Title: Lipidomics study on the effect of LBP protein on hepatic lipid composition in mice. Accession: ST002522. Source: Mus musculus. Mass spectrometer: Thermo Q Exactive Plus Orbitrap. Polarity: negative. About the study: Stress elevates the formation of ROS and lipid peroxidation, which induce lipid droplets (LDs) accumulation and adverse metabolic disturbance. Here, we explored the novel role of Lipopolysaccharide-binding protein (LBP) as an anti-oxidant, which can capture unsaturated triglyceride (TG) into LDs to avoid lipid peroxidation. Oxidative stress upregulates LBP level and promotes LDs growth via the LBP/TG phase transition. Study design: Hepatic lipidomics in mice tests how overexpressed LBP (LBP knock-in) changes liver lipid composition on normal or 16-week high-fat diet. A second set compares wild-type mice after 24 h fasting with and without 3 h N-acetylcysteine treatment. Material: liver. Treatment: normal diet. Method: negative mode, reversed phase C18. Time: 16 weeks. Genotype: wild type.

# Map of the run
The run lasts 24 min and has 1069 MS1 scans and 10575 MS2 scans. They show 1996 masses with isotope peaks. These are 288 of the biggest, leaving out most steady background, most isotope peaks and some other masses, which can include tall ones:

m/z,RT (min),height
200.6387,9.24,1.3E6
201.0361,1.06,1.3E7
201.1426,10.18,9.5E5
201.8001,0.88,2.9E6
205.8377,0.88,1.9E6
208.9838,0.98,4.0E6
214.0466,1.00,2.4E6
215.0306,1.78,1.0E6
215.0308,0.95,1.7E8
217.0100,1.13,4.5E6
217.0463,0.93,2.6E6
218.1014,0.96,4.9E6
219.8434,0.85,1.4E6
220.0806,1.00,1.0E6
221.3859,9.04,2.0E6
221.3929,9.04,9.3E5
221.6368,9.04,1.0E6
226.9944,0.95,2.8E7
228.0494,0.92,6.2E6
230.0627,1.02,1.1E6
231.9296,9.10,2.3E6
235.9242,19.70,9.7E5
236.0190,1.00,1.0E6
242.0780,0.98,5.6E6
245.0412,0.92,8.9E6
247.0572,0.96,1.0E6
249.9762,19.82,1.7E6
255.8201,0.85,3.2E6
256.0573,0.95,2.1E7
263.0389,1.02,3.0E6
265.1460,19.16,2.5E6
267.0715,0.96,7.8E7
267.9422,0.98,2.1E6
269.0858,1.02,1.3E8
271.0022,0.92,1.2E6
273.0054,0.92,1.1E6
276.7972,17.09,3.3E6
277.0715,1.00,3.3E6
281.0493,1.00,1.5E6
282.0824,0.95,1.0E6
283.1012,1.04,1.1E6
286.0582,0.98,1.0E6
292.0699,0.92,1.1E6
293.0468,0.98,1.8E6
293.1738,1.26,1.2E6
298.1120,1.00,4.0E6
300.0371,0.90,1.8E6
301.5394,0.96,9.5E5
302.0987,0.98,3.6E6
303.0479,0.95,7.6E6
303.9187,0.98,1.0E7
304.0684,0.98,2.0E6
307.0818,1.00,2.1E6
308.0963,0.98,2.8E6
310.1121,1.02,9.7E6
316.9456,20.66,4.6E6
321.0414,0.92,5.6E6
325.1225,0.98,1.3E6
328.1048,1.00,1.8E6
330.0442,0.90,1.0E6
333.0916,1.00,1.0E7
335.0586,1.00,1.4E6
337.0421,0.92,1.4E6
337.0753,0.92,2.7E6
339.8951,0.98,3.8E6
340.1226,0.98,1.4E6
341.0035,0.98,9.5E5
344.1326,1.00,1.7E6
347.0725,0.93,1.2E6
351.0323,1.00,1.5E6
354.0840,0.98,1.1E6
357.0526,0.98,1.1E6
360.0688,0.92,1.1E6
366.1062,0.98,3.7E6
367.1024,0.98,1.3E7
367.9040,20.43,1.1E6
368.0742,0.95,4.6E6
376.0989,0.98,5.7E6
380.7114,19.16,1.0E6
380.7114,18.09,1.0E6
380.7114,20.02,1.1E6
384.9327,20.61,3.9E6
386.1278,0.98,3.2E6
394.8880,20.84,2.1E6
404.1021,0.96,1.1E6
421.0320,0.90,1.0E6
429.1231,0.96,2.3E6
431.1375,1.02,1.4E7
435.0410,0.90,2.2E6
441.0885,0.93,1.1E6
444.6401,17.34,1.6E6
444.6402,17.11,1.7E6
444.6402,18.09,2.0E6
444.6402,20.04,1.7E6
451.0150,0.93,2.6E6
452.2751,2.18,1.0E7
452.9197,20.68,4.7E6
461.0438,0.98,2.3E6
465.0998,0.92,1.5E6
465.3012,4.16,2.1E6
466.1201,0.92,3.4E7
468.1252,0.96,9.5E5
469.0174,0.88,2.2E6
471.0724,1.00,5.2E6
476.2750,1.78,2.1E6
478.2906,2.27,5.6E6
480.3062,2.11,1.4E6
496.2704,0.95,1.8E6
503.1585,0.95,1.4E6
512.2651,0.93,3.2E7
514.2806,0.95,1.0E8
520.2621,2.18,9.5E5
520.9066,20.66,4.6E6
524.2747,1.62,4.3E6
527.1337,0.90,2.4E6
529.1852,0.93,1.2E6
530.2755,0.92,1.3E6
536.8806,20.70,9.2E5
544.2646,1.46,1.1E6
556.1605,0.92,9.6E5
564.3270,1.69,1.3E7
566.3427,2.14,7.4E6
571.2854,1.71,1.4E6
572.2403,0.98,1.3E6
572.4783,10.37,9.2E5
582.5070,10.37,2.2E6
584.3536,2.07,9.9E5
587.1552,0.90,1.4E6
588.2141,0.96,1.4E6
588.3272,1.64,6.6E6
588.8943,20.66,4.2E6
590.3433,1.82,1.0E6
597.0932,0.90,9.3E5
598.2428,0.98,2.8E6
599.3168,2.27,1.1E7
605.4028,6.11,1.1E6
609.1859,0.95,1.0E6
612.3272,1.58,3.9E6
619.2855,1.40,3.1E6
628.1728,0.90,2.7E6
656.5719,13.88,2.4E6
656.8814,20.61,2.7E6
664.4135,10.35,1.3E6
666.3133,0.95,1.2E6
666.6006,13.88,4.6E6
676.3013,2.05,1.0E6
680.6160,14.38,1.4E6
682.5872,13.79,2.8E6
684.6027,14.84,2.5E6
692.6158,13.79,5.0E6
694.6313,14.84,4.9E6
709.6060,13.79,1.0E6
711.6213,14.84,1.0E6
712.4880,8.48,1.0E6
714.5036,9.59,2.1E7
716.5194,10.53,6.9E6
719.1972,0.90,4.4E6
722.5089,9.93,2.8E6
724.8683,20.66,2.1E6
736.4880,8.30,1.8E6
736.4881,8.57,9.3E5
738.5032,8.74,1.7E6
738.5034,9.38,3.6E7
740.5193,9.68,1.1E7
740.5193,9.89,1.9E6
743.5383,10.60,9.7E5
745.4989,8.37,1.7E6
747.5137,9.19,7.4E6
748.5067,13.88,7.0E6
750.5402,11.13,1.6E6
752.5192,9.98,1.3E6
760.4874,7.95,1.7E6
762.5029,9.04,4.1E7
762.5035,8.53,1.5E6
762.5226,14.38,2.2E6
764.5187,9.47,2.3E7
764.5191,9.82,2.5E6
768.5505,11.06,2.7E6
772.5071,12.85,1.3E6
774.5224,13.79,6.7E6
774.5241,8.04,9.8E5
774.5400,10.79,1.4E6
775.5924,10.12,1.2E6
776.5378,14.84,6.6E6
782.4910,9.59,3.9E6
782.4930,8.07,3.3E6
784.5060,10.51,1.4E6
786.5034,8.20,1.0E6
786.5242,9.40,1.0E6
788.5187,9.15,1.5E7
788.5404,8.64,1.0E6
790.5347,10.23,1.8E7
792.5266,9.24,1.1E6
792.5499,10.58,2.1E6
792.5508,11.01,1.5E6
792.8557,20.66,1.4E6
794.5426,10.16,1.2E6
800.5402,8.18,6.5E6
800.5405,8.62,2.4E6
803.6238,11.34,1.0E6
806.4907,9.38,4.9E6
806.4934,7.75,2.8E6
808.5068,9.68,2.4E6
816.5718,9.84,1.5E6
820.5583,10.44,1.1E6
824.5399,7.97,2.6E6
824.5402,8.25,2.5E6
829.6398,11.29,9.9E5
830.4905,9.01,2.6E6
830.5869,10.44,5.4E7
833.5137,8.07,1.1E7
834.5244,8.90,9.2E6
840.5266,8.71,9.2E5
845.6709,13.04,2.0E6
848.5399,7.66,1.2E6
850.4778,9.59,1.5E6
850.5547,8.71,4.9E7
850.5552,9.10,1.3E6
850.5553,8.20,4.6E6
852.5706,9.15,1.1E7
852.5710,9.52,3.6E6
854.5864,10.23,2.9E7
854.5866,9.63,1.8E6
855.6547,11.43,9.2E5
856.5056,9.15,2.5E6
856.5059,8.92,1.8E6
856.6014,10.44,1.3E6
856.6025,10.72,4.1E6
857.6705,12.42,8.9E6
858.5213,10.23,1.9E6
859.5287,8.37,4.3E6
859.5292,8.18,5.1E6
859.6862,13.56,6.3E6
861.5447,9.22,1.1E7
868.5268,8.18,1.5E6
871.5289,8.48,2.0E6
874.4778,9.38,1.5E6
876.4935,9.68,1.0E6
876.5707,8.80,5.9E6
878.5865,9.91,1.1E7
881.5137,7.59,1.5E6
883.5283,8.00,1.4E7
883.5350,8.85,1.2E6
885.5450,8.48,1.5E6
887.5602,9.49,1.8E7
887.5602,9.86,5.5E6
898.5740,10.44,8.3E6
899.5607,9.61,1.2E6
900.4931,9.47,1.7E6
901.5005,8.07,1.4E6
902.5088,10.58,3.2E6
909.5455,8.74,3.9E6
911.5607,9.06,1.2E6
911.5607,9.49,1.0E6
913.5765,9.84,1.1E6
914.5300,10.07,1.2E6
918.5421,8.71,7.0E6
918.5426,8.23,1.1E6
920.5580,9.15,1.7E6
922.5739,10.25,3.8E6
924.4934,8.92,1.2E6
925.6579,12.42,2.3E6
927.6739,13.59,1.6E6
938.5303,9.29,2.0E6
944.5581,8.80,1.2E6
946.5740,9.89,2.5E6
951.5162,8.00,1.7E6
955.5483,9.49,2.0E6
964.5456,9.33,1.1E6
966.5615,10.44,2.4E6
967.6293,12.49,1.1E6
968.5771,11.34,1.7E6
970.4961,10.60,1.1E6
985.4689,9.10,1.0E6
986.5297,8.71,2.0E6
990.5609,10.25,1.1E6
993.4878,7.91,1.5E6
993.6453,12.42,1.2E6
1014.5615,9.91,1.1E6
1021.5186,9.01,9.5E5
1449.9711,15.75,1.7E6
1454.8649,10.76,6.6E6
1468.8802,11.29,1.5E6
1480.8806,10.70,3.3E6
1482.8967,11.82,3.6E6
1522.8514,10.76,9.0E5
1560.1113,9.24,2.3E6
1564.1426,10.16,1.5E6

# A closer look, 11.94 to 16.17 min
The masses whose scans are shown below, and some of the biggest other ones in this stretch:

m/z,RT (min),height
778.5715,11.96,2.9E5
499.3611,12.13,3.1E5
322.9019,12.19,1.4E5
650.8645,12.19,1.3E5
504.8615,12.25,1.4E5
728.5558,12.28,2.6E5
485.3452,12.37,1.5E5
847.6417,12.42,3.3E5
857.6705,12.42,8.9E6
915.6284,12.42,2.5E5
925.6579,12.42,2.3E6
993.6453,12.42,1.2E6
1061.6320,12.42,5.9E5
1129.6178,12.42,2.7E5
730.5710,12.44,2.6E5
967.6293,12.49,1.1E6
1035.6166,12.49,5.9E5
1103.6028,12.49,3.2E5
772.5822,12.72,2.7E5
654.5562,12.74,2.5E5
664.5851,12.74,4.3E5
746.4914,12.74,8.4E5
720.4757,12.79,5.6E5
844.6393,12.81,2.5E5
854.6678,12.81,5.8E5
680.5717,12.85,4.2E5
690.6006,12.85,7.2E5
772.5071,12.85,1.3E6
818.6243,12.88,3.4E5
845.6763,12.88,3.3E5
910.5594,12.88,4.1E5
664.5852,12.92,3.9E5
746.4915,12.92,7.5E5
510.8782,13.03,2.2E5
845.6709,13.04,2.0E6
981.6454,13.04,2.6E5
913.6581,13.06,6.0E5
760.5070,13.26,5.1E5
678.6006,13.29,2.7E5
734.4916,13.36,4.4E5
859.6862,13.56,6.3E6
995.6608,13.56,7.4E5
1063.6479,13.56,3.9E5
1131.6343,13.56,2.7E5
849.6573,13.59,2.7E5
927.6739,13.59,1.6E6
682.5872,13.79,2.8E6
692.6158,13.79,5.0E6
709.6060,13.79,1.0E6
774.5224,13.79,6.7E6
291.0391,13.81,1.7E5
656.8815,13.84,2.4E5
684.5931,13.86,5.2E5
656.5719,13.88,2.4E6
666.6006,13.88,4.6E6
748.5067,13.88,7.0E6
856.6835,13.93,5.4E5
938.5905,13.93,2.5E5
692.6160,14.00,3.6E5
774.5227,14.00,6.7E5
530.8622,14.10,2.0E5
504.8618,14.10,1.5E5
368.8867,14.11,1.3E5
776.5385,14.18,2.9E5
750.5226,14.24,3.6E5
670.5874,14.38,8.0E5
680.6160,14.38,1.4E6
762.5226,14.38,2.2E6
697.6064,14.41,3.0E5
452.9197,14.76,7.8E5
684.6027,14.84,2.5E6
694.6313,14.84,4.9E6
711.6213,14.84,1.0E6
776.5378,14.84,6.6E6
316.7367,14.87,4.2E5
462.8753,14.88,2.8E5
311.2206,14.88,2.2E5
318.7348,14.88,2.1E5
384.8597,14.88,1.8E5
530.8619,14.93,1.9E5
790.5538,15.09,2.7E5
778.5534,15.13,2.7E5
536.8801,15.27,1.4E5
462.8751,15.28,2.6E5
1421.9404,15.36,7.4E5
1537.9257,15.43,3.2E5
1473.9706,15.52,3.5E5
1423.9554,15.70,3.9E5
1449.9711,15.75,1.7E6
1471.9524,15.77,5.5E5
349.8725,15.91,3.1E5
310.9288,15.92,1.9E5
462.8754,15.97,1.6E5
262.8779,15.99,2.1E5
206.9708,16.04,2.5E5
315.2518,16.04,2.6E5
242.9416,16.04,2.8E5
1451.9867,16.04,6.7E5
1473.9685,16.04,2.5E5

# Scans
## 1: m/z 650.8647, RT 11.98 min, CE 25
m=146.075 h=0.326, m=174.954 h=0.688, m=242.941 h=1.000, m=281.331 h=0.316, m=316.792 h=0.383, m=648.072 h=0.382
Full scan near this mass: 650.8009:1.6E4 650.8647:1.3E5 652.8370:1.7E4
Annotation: Reads as inorganic or metal-containing ion. A better scan would help confirm this.

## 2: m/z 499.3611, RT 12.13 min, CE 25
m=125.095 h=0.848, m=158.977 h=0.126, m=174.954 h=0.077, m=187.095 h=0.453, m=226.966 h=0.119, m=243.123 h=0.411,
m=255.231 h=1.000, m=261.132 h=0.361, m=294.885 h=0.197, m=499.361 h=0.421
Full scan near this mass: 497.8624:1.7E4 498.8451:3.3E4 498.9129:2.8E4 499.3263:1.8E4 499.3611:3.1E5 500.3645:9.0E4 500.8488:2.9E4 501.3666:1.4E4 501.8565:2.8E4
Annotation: Composition C28H51O7-; not identified further.
Peak formulas, by exact mass:
m/z 499.361 precursor
m/z 261.132 C12H21O6-
m/z 255.231 C16H31O2-
m/z 243.123 C12H19O5-
m/z 187.095 C9H15O4-
m/z 125.095 C8H13O-

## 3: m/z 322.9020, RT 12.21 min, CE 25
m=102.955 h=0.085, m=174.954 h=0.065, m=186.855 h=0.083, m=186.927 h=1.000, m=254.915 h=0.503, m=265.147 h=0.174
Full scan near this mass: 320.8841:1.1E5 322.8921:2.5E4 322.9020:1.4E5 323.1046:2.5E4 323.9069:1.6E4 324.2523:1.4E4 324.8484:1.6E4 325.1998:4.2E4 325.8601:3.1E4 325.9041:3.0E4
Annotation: Reads as inorganic or metal-containing ion.

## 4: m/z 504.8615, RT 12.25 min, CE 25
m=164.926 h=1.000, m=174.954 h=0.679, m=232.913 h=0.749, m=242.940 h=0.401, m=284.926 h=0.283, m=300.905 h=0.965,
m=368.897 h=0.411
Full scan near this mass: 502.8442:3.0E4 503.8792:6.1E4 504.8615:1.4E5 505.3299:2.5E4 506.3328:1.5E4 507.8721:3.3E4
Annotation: Reads as inorganic or metal-containing ion.

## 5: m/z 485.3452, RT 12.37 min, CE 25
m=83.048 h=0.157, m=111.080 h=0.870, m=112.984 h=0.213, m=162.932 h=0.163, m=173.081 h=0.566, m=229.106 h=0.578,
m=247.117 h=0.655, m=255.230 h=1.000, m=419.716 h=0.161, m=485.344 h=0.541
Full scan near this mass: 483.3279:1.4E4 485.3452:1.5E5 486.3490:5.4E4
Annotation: Composition C27H49O7-; not identified further.
Peak formulas, by exact mass:
m/z 485.344 precursor
m/z 247.117 C11H19O6-
m/z 229.106 C11H17O5-
m/z 173.081 C8H13O4-
m/z 111.080 C7H11O-

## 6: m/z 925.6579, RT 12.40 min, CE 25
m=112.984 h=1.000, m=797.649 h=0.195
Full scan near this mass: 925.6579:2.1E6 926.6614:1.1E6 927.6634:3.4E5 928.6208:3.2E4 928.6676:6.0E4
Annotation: Composition C49H95N2NaO10P-; not identified further. This ion alone may not settle the call.
Peak formulas, by exact mass:
m/z 797.649 C46H90N2O6P-
m/z 112.984 C2H2NaO4-

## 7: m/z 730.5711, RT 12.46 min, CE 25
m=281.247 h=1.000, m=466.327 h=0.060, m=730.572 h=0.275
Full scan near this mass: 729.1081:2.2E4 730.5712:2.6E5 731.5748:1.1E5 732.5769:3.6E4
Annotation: Likely formula C41H82NO7P ([M-H]-, ion C41H81NO7P-).
Peak formulas, by exact mass:
m/z 730.572 precursor
m/z 466.327 C23H49NO6P-
m/z 281.247 C18H33O2-

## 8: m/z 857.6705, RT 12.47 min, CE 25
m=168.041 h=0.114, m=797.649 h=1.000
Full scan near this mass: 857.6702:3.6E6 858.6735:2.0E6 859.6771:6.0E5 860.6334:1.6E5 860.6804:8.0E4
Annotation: [M+HCOO]- of SM 42:2;O2, C47H93N2O6P.
Peak formulas, by exact mass:
m/z 797.649 C46H90N2O6P- (loss of C2H4O2)
m/z 168.041 C4H11NO4P-

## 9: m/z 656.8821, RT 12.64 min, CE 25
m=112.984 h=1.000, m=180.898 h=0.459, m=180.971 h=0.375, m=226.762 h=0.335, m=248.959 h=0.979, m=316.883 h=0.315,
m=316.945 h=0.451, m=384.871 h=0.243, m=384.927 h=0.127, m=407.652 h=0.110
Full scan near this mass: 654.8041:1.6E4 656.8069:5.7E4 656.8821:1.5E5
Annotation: Reads as inorganic or metal-containing ion.

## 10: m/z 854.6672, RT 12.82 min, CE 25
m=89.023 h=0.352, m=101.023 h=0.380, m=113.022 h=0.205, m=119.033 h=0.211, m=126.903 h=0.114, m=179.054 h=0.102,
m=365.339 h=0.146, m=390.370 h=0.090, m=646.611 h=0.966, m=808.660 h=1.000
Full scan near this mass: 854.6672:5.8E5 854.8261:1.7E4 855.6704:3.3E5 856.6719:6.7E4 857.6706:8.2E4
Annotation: Composition C49H92NO10-; not identified further.
Peak formulas, by exact mass:
m/z 808.660 C48H90NO8- (loss of CH2O2)
m/z 646.611 C42H80NO3-
m/z 390.370 C26H48NO-
m/z 365.339 C24H45O2-
m/z 179.054 C6H11O6-
m/z 101.023 C4H5O3-

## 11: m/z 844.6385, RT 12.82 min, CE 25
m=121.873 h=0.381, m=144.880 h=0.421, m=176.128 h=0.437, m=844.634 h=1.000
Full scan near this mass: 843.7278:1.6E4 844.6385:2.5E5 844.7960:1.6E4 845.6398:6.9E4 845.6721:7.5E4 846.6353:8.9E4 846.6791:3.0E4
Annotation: Best ion formula, uncertain: C47H91NO9P-. This ion alone may not settle the call.

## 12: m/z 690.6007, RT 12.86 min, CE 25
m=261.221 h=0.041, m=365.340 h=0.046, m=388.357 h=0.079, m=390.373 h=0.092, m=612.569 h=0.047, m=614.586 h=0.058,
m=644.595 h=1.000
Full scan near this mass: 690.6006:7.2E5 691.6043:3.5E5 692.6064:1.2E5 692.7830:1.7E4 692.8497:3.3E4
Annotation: Composition C43H80NO5-; not identified further.
Peak formulas, by exact mass:
m/z 644.595 C42H78NO3- (loss of CH2O2)
m/z 612.569 C41H74NO2- (loss of C2H6O3)
m/z 388.357 C26H46NO-
m/z 365.340 C24H45O2-
m/z 261.221 C18H29O-

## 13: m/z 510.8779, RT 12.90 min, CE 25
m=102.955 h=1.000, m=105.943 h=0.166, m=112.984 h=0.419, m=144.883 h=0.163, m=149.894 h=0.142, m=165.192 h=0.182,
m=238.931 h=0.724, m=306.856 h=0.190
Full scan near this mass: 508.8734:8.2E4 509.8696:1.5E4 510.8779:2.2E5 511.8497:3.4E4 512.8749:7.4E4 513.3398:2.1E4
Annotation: Reads as inorganic or metal-containing ion.

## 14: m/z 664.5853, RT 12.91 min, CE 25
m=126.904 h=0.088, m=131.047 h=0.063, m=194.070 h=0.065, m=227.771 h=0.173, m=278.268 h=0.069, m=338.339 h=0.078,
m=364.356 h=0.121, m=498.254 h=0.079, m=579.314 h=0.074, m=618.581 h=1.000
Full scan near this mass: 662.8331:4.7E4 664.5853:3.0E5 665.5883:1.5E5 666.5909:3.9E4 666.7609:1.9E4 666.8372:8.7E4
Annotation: Best ion formula, uncertain: C41H78NO5-.

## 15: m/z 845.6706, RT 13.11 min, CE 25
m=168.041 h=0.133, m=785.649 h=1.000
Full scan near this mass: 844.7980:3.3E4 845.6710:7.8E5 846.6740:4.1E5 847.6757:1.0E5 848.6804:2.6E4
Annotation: Lipid: SM 41:1;O2 (C46H93N2O6P, [M+HCOO]-). Sum composition; the individual chains are not resolved.
Peak formulas, by exact mass:
m/z 785.649 C45H90N2O6P- (loss of C2H4O2)
m/z 168.041 C4H11NO4P-

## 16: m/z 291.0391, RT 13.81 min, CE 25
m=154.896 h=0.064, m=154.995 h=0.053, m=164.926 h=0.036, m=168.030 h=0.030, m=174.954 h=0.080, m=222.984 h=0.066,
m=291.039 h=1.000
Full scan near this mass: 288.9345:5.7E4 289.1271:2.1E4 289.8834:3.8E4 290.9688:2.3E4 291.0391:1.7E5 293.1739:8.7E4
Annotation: Reads as inorganic or metal-containing ion.

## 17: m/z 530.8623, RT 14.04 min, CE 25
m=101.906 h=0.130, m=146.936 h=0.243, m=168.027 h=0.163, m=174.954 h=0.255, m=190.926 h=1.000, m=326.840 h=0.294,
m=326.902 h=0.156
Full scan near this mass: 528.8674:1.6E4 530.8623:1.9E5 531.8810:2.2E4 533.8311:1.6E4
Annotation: Reads as inorganic or metal-containing ion.

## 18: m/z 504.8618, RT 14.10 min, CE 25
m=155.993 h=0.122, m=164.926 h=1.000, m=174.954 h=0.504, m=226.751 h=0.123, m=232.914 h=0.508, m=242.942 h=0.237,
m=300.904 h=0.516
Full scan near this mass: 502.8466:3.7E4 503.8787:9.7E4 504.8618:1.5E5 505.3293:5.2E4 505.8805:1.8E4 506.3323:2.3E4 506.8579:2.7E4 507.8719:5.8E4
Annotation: Reads as inorganic or metal-containing ion.

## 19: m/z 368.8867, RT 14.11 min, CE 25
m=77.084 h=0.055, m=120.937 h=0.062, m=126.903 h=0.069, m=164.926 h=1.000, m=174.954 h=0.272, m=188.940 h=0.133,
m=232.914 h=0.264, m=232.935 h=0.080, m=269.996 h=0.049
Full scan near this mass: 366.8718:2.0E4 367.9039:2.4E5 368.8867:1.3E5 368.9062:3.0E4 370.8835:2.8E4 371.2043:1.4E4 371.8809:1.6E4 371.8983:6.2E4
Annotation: Reads as inorganic or metal-containing ion. A better scan would help confirm this.

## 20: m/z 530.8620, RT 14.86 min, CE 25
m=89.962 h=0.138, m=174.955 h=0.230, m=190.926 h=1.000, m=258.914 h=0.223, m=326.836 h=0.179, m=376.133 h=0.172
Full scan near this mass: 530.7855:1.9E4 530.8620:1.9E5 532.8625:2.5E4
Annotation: Reads as inorganic or metal-containing ion.

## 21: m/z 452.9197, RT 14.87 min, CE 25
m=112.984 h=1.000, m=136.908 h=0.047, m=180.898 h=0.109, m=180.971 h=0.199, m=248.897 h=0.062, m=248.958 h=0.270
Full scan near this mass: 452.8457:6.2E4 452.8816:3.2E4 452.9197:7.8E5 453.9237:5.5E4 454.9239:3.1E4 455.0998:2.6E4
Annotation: Reads as inorganic or metal-containing ion.

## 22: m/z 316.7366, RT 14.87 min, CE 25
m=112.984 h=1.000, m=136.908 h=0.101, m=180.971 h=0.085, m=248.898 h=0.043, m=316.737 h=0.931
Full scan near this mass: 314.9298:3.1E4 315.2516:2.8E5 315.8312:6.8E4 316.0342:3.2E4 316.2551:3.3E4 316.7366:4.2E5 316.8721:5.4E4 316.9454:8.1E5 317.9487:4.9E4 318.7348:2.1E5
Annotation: Reads as inorganic or metal-containing ion. The spectrum may be mixed.

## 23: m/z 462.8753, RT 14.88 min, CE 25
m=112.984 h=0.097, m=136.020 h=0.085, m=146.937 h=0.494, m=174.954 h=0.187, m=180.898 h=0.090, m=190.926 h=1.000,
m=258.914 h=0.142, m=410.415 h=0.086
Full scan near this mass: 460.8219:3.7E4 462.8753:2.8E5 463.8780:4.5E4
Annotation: Reads as inorganic or metal-containing ion.

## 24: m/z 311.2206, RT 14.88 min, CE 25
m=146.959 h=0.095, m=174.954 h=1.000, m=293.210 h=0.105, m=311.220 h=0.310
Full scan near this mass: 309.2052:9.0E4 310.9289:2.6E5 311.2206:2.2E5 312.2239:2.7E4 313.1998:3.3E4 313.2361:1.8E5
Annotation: Best ion formula, uncertain: C18H31O4-. Some main peaks are unassigned, so the spectrum may be mixed. The spectrum may be mixed.

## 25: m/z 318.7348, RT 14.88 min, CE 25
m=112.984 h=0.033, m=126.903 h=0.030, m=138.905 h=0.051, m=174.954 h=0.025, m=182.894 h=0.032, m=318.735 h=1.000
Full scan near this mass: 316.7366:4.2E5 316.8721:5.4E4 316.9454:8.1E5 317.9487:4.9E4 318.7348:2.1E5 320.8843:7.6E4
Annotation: Reads as inorganic or metal-containing ion.

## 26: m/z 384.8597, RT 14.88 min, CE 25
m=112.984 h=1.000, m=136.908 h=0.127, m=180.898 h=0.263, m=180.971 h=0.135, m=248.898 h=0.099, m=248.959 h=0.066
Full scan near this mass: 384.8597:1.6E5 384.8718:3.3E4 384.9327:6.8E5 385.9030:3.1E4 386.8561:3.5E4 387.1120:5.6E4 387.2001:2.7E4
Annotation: Reads as inorganic or metal-containing ion. The spectrum may be mixed.

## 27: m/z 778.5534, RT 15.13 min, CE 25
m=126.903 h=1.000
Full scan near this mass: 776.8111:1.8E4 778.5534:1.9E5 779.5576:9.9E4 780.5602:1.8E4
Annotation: Best ion formula, uncertain: C41H81NO10P-. Some main peaks are unassigned, so the spectrum may be mixed.

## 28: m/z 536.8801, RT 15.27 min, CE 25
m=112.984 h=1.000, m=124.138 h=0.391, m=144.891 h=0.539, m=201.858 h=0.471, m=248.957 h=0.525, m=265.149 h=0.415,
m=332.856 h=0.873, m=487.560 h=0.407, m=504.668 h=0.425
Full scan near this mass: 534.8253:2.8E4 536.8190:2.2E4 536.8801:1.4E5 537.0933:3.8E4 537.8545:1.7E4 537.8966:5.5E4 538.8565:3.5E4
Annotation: Reads as inorganic or metal-containing ion.

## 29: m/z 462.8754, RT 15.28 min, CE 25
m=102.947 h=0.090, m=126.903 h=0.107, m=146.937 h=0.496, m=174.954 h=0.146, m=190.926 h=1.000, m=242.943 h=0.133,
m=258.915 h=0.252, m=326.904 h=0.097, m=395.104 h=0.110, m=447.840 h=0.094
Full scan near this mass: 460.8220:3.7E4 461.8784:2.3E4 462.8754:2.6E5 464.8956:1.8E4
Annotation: Reads as inorganic or metal-containing ion.

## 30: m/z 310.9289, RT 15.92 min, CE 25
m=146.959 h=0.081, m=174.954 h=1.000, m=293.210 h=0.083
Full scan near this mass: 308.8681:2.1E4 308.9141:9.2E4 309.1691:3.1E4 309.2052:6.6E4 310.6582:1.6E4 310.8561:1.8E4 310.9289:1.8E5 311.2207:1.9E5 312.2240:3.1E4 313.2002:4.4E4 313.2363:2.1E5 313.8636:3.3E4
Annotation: Reads as inorganic or metal-containing ion. The spectrum may be mixed.

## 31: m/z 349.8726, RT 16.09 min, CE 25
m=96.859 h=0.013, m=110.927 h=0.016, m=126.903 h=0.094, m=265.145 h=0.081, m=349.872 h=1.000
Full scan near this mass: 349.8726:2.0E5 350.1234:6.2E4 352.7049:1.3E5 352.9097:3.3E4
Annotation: Reads as inorganic or metal-containing ion. A better scan would help confirm this.

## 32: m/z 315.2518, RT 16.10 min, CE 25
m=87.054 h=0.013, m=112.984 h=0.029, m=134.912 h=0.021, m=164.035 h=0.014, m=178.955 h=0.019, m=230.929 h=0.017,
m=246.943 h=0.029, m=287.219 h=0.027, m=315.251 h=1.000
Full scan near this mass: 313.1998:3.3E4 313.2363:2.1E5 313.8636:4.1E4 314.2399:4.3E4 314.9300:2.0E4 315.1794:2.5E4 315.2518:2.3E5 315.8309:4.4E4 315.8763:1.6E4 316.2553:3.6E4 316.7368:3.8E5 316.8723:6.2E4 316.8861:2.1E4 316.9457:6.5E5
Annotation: Best ion formula, uncertain: C18H35O4-. A better scan would help confirm this.

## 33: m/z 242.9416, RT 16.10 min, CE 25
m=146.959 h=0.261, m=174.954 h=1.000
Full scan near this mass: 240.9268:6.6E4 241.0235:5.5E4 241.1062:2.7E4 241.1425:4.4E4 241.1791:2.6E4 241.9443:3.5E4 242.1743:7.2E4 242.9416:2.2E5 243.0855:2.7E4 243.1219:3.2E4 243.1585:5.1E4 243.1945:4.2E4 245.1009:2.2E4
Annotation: Reads as inorganic or metal-containing ion. A better scan would help confirm this.

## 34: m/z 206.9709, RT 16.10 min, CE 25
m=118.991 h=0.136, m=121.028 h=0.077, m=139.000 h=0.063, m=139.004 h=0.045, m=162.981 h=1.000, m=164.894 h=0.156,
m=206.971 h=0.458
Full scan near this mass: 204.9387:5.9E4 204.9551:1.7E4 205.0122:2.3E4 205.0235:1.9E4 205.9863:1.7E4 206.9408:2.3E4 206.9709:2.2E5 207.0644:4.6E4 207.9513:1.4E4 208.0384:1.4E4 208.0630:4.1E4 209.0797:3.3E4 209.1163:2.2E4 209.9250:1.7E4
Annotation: Reads as inorganic or metal-containing ion.

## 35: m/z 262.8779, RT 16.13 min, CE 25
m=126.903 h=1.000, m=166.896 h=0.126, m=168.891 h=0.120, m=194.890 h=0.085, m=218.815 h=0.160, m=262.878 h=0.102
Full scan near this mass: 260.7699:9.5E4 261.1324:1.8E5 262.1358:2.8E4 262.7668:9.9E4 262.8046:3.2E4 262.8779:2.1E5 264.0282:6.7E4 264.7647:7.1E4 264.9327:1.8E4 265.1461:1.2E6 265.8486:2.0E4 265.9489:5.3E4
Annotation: Reads as inorganic or metal-containing ion.

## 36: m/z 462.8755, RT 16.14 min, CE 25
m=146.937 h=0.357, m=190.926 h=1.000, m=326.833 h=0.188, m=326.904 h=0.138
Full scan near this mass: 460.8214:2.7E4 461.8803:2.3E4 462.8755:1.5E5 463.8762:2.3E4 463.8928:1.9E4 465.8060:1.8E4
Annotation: Reads as inorganic or metal-containing ion.

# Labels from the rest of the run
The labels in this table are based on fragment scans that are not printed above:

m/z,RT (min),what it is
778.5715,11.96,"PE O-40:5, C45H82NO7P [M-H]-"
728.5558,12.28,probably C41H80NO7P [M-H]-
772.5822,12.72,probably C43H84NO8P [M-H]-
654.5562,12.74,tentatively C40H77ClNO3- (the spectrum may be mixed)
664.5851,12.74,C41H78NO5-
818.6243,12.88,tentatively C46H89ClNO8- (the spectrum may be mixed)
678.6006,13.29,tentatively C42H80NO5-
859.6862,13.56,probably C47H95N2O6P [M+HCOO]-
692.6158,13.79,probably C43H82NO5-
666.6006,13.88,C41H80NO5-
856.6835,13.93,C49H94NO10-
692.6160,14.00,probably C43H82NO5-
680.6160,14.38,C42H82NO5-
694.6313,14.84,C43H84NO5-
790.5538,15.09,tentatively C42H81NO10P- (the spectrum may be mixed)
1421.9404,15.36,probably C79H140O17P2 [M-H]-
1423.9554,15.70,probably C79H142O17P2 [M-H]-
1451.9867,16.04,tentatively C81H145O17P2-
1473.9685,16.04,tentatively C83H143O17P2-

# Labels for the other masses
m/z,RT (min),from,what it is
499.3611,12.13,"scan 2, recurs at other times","C28H51O7- (perhaps background, or a peak's tail)"
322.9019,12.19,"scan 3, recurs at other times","probably an inorganic or metal-containing ion (perhaps background, or a peak's tail)"
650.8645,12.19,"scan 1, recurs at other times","probably an inorganic or metal-containing ion (perhaps background, or a peak's tail)"
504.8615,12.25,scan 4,probably an inorganic or metal-containing ion
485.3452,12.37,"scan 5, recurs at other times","C27H49O7- (perhaps background, or a peak's tail)"
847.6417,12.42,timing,probably [M+Cl]- of the molecule that gives 857.6705 (SM 42:2;O2)
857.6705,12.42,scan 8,"SM 42:2;O2, C47H93N2O6P [M+HCOO]-"
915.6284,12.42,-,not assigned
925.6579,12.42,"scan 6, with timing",probably [M+HCOO+HCOONa]- of the molecule that gives 857.6705 (SM 42:2;O2)
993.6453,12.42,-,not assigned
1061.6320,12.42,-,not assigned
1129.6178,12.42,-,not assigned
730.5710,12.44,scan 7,probably C41H82NO7P [M-H]-
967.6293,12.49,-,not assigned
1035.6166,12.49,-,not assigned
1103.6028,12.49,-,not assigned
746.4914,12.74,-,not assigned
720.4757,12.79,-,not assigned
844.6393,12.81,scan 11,tentatively C47H91NO9P-
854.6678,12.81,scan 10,C49H92NO10-
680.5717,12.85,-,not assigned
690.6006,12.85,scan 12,C43H80NO5-
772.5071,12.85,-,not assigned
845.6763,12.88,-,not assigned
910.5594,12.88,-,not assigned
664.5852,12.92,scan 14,tentatively C41H78NO5-
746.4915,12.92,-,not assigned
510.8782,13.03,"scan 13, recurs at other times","probably an inorganic or metal-containing ion (perhaps background, or a peak's tail)"
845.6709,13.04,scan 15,"SM 41:1;O2, C46H93N2O6P [M+HCOO]-"
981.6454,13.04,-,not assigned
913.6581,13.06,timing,probably [M+HCOO+HCOONa]- of the molecule that gives 845.6709 (SM 41:1;O2)
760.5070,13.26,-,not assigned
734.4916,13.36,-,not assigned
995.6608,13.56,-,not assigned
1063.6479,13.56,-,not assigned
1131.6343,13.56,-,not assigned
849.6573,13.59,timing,probably [M+Cl]- of the molecule that gives 859.6862 (C47H95N2O6P)
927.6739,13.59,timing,probably [M+HCOO+HCOONa]- of the molecule that gives 859.6862 (C47H95N2O6P)
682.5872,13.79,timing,probably [M+Cl]- of the molecule that gives 692.6158 (C42H81NO3)
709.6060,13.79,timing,probably [M+NO3]- of the molecule that gives 692.6158 (C42H81NO3)
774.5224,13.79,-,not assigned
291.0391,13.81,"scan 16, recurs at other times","probably an inorganic or metal-containing ion (perhaps background, or a peak's tail)"
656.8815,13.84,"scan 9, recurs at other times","probably an inorganic or metal-containing ion (perhaps background, or a peak's tail)"
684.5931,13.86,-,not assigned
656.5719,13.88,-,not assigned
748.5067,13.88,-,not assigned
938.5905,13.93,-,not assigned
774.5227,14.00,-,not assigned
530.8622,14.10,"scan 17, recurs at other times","probably an inorganic or metal-containing ion (perhaps background, or a peak's tail)"
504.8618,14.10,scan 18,probably an inorganic or metal-containing ion
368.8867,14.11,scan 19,probably an inorganic or metal-containing ion
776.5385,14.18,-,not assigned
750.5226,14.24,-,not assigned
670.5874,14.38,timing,probably [M+Cl]- of the molecule that gives 680.6160 (C41H81NO3)
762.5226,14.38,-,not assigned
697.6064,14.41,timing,probably [M+NO3]- of the molecule that gives 680.6160 (C41H81NO3)
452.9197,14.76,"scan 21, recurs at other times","probably an inorganic or metal-containing ion (perhaps background, or a peak's tail)"
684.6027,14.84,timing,probably [M+Cl]- of the molecule that gives 694.6313 (C42H83NO3)
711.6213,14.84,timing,probably [M+NO3]- of the molecule that gives 694.6313 (C42H83NO3)
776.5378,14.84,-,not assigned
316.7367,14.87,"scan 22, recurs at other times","probably an inorganic or metal-containing ion (perhaps background, or a peak's tail)"
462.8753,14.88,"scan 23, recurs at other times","probably an inorganic or metal-containing ion (perhaps background, or a peak's tail)"
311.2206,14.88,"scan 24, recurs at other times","tentatively C18H31O4- (the spectrum may be mixed) (perhaps background, or a peak's tail)"
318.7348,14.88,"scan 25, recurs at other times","probably an inorganic or metal-containing ion (perhaps background, or a peak's tail)"
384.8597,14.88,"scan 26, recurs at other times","probably an inorganic or metal-containing ion (perhaps background, or a peak's tail)"
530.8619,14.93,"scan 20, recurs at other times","probably an inorganic or metal-containing ion (perhaps background, or a peak's tail)"
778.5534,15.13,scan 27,tentatively C41H81NO10P- (the spectrum may be mixed)
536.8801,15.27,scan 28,probably an inorganic or metal-containing ion
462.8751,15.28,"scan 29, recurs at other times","probably an inorganic or metal-containing ion (perhaps background, or a peak's tail)"
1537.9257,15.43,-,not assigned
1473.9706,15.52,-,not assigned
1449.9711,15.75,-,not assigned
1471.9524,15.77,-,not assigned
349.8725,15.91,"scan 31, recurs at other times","probably an inorganic or metal-containing ion (perhaps background, or a peak's tail)"
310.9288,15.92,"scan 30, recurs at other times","probably an inorganic or metal-containing ion (perhaps background, or a peak's tail)"
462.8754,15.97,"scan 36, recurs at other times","probably an inorganic or metal-containing ion (perhaps background, or a peak's tail)"
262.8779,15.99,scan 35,probably an inorganic or metal-containing ion
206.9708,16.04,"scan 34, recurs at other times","probably an inorganic or metal-containing ion (perhaps background, or a peak's tail)"
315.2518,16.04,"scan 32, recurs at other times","tentatively C18H35O4- (perhaps background, or a peak's tail)"
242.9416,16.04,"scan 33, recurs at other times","probably an inorganic or metal-containing ion (perhaps background, or a peak's tail)"

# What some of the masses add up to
- At 12.42 min, 3 masses probably come from one molecule, SM 42:2;O2 (C47H93N2O6P): 857.6705 [M+HCOO]-, 847.6417 [M+Cl]- and 925.6579 [M+HCOO+HCOONa]-.
- At 13.04 min, 2 masses probably come from one molecule, SM 41:1;O2 (C46H93N2O6P): 845.6709 [M+HCOO]- and 913.6581 [M+HCOO+HCOONa]-.
- At 13.56 min, 3 masses probably come from one molecule, C47H95N2O6P: 859.6862 [M+HCOO]-, 849.6573 [M+Cl]- and 927.6739 [M+HCOO+HCOONa]-.
- At 13.79 min, 3 masses probably come from one molecule, C42H81NO3: 692.6158 [M+HCOO]-, 682.5872 [M+Cl]- and 709.6060 [M+NO3]-.
- At 14.38 min, 3 masses probably come from one molecule, C41H81NO3: 680.6160 [M+HCOO]-, 670.5874 [M+Cl]- and 697.6064 [M+NO3]-.
- At 14.84 min, 3 masses probably come from one molecule, C42H83NO3: 694.6313 [M+HCOO]-, 684.6027 [M+Cl]- and 711.6213 [M+NO3]-.